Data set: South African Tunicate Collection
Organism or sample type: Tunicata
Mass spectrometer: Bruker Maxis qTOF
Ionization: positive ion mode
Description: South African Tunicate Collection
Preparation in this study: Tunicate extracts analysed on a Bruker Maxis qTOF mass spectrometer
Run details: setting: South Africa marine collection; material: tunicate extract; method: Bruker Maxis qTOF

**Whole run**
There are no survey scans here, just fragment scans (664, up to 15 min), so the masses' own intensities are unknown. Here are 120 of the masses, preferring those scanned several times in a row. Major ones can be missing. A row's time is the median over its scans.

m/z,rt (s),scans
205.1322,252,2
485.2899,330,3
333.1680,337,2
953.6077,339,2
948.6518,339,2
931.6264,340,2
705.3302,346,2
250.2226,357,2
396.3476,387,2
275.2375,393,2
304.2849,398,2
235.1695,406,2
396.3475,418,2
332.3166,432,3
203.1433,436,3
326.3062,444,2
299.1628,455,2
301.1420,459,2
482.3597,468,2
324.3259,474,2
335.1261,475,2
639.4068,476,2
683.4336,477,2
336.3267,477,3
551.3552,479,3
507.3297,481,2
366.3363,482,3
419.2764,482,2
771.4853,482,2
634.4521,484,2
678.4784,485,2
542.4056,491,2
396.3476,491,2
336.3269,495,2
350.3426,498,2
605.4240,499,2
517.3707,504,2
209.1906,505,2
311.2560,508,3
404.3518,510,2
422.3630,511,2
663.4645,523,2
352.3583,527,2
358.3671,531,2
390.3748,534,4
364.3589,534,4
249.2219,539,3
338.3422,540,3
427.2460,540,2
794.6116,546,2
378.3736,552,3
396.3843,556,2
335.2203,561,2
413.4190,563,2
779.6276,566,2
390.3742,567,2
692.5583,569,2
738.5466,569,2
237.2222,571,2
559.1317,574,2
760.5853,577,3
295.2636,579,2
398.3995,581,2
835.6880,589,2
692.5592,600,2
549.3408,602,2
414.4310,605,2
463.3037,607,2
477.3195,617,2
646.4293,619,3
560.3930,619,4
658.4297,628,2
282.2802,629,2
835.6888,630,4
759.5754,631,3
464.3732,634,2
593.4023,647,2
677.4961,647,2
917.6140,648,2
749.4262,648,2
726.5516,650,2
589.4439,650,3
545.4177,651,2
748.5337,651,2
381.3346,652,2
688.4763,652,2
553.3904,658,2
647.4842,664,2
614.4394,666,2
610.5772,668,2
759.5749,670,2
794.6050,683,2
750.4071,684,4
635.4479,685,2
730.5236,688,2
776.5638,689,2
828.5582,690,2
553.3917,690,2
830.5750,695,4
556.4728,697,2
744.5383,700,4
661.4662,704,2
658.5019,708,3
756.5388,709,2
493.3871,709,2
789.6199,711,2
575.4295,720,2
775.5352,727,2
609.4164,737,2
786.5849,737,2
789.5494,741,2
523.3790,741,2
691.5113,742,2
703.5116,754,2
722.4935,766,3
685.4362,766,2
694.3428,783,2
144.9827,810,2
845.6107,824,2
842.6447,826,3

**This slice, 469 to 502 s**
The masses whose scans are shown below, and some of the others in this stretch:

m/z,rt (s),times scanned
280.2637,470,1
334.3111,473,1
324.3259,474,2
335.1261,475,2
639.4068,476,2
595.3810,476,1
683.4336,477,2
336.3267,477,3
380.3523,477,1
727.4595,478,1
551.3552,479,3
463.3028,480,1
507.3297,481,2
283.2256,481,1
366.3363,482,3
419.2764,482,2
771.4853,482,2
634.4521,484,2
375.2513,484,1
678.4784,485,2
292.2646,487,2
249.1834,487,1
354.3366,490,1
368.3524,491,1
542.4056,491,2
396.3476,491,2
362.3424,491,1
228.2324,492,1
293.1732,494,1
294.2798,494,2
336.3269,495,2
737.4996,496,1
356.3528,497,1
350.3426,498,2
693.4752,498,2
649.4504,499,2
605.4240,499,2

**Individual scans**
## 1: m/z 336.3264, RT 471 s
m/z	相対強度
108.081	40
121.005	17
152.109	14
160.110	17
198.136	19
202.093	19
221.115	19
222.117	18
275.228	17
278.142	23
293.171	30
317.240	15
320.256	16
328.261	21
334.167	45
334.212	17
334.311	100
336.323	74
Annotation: Fragments with one fitting formula: 152.109 C9H14NO+, 108.081 C7H10N+.

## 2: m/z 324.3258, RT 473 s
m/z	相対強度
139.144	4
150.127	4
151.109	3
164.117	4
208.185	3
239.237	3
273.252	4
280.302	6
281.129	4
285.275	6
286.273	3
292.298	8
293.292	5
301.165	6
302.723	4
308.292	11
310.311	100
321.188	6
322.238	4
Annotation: Best ion formula, uncertain: C21H42NO+.
Peak formulas, by exact mass:
  310.311 = C20H40NO+
  280.302 = C19H38N+
  150.127 = C10H16N+

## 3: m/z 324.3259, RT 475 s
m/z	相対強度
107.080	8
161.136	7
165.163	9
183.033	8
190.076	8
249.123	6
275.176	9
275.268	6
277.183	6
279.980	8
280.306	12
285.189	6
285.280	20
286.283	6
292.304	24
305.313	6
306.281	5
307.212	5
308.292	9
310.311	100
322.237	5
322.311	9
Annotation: Best ion formula, uncertain: C21H42NO+.
Peak formulas, by exact mass:
  310.311 = C20H40NO+
  165.163 = C12H21+

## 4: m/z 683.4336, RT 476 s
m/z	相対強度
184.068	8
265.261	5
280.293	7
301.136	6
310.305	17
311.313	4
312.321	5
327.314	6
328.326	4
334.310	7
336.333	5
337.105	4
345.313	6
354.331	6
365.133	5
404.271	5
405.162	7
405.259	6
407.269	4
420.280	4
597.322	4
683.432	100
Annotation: Best ion formula, uncertain: C35H64NaO11+. This ion alone may not settle the call.

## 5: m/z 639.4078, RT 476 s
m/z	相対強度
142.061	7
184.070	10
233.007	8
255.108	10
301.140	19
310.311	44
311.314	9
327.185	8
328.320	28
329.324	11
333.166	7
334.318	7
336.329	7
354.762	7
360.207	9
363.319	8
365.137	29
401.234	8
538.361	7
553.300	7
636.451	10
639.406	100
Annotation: Best ion formula, uncertain: C33H60NaO10+. This ion alone may not settle the call.

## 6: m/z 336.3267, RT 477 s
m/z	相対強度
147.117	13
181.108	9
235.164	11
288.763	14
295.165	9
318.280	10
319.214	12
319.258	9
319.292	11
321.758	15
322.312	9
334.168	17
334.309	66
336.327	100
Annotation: Ranked ion formulas (unconfirmed): C22H42NO+ 0.26.

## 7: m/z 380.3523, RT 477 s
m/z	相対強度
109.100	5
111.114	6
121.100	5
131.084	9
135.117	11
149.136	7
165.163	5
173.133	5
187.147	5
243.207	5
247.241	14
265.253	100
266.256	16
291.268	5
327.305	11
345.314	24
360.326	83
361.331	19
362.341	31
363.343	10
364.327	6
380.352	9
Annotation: Formula only (level 4): ion C24H46NO2+; adduct uncertain.
Peak formulas, by exact mass:
  380.352 = precursor
  362.341 = C24H44NO+
  345.314 = C24H41O+
  327.305 = C24H39+
  291.268 = C20H35O+
  265.253 = C18H33O+
  247.241 = C18H31+
  187.147 = C14H19+
  173.133 = C13H17+
  165.163 = C12H21+
  135.117 = C10H15+
  109.100 = C8H13+

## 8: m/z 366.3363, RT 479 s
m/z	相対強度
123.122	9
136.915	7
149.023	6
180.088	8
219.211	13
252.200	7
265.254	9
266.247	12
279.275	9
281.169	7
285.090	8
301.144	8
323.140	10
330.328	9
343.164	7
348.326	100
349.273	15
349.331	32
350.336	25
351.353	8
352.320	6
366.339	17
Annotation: Best ion formula, uncertain: C23H44NO2+.
Peak formulas, by exact mass:
  366.339 = precursor
  352.320 = C22H42NO2+
  348.326 = C23H42NO+
  266.247 = C17H32NO+
  265.254 = C18H33O+
  219.211 = C16H27+

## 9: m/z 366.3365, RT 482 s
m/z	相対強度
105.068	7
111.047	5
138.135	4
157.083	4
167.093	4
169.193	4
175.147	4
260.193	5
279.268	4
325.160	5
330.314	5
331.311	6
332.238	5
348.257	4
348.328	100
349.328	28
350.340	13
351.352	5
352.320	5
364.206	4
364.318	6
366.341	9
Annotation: Best ion formula, uncertain: C23H44NO2+.
Peak formulas, by exact mass:
  366.341 = precursor
  352.320 = C22H42NO2+
  348.328 = C23H42NO+
  330.314 = C23H40N+
  175.147 = C13H19+

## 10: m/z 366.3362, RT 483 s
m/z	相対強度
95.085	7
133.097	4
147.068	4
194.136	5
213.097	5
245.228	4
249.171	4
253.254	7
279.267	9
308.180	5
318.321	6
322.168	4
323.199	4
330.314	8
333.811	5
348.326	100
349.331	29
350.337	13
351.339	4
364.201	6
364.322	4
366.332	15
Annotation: The ion is C23H44NO2+.
Peak formulas, by exact mass:
  348.326 = C23H42NO+
  330.314 = C23H40N+
  279.267 = C19H35O+
  253.254 = C17H33O+
  95.085 = C7H11+

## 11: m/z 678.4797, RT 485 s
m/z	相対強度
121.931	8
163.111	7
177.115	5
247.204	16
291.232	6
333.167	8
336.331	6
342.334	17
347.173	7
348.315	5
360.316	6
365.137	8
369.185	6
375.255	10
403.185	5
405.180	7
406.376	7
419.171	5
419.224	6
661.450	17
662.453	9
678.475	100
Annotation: Best ion formula, uncertain: C35H68NO11+.

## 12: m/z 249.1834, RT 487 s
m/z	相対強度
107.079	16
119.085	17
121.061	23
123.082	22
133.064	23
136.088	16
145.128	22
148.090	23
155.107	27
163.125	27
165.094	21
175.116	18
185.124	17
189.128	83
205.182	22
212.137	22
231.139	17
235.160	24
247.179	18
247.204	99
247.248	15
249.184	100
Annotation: Best ion formula, uncertain: C16H25O2+. The call may need more than this one scan. Some main peaks are unassigned, so the spectrum may be mixed.

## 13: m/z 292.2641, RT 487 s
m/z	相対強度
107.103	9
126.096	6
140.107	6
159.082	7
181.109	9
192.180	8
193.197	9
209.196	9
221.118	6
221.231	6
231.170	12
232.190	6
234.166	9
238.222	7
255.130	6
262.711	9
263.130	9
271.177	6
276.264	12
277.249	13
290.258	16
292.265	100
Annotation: Best ion formula, uncertain: C19H34NO+.

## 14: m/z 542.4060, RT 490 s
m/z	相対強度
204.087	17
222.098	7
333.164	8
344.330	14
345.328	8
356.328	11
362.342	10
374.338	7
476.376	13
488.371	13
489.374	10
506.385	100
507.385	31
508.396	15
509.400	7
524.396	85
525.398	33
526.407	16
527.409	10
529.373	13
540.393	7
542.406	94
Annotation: Losses from the precursor: H2O to 524.396, 2 H2O to 506.385, C6H12O6 to 362.342.

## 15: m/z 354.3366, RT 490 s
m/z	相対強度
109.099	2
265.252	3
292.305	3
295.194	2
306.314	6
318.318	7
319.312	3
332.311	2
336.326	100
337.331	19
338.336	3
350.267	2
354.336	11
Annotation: Ion C22H44NO2+, likely [M+H]+ of C22H43NO2; structure open.
Peak formulas, by exact mass:
  354.336 = precursor
  336.326 = C22H42NO+
  318.318 = C22H40N+
  306.314 = C21H40N+

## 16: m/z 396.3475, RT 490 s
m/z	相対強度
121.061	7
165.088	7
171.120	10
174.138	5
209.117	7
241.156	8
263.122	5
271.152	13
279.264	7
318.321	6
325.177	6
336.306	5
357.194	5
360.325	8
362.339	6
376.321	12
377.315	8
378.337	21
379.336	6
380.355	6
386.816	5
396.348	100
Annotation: Best ion formula, uncertain: C24H46NO3+. This ion alone may not settle the call.

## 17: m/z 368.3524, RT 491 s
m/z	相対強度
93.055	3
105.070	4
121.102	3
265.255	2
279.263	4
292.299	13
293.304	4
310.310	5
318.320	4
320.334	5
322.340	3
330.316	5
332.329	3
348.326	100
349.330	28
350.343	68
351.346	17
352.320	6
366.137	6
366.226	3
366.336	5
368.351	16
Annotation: The ion is C23H46NO2+.

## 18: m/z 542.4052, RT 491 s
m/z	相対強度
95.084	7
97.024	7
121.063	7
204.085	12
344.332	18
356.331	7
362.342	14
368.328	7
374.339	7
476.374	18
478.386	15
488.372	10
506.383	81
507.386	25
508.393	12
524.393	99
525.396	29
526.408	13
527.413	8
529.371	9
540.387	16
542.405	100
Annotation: Losses from the precursor: 2 H2O to 506.383, C6H12O6 to 362.342. Ranked ion formulas (unconfirmed): C28H57NNaO7+ 0.22.

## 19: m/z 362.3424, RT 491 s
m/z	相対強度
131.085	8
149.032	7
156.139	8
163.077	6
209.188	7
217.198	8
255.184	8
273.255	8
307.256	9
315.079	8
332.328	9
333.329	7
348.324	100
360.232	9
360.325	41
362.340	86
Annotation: Best ion formula, uncertain: C24H44NO+.
Peak formulas, by exact mass:
  362.340 = precursor
  348.324 = C23H42NO+
  156.139 = C9H18NO+
  131.085 = C10H11+

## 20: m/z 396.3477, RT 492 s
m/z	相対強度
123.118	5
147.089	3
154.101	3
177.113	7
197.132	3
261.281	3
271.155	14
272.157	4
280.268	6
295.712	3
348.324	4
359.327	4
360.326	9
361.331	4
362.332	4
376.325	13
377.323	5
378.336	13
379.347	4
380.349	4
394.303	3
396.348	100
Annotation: Best ion formula, uncertain: C24H46NO3+.

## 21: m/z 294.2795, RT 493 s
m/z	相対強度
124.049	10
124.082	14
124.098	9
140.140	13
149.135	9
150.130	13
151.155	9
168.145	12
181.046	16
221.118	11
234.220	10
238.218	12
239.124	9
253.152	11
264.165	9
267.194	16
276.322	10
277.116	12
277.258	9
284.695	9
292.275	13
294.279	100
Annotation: Best ion formula, uncertain: C19H36NO+. This scan alone may not settle the call.

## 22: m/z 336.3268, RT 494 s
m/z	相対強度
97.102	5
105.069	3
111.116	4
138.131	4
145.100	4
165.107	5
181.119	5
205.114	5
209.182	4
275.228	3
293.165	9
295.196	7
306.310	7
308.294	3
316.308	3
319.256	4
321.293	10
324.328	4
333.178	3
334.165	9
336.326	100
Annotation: Best ion formula, uncertain: C22H42NO+. This ion alone may not settle the call.

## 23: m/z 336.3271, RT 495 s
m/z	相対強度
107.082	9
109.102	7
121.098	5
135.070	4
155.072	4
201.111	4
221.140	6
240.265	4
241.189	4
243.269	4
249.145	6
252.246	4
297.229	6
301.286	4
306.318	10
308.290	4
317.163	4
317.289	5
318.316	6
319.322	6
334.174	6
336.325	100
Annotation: Best ion formula, uncertain: C22H42NO+.

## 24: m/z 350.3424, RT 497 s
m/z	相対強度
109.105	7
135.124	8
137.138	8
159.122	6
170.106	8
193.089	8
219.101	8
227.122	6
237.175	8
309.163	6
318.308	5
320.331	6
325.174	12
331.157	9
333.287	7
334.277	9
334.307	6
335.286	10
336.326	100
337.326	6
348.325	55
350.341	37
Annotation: Ranked ion formulas (unconfirmed): C23H44NO+ 0.29.

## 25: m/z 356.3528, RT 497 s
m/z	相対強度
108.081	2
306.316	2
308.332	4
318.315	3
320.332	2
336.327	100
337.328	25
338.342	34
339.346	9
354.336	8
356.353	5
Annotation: Ion C22H46NO2+, likely [M+H]+ of C22H45NO2; structure open.

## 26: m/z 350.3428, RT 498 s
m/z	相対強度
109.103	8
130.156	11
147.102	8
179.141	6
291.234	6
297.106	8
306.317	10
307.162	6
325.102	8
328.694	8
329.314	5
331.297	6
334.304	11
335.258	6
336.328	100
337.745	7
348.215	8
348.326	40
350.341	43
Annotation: Ranked ion formulas (unconfirmed): C23H44NO+ 0.46.

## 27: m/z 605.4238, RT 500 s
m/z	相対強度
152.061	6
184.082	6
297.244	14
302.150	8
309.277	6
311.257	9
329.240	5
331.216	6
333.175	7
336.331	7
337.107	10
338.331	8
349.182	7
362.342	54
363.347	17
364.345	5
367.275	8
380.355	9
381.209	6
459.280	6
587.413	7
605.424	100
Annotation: Losses from the precursor: H2O to 587.413.

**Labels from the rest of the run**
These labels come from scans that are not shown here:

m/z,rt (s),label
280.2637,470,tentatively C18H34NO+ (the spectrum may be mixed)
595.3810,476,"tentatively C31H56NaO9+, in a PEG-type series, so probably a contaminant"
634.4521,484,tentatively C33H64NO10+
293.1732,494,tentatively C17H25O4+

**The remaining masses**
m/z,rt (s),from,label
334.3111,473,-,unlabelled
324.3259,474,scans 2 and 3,tentatively C21H42NO+
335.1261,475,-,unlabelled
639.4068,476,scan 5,"tentatively C33H60NaO10+, in a PEG-type series, so probably a contaminant"
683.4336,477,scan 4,"tentatively C35H64NaO11+, in a PEG-type series, so probably a contaminant"
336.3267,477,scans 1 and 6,unlabelled
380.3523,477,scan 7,C24H46NO2+
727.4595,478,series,"likely an ethoxylated polymer, one of a series 44.026 Da apart in neutral mass"
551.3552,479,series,"likely an ethoxylated polymer, one of a series 44.026 Da apart in neutral mass"
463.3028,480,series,"likely an ethoxylated polymer, one of a series 44.026 Da apart in neutral mass"
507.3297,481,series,"likely an ethoxylated polymer, one of a series 44.026 Da apart in neutral mass"
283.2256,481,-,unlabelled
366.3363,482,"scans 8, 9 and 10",tentatively C23H44NO2+
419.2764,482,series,"likely an ethoxylated polymer, one of a series 44.026 Da apart in neutral mass"
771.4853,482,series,"likely an ethoxylated polymer, one of a series 44.026 Da apart in neutral mass"
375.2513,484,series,"likely an ethoxylated polymer, one of a series 44.026 Da apart in neutral mass"
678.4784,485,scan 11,tentatively C35H68NO11+
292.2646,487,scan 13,tentatively C19H34NO+
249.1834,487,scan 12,tentatively C16H25O2+ (the spectrum may be mixed)
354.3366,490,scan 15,probably C22H43NO2 [M+H]+
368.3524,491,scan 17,probably C23H46NO2+
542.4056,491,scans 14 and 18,unlabelled
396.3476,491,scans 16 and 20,tentatively C24H46NO3+
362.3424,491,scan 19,tentatively C24H44NO+
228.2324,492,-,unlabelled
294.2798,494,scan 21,tentatively C19H36NO+
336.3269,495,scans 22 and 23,tentatively C22H42NO+
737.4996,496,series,"likely an ethoxylated polymer, one of a series 44.026 Da apart in neutral mass"
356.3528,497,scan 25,probably C22H45NO2 [M+H]+
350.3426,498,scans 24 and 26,unlabelled
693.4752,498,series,"likely an ethoxylated polymer, one of a series 44.026 Da apart in neutral mass"
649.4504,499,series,"likely an ethoxylated polymer, one of a series 44.026 Da apart in neutral mass"
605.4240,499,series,"likely an ethoxylated polymer, one of a series 44.026 Da apart in neutral mass"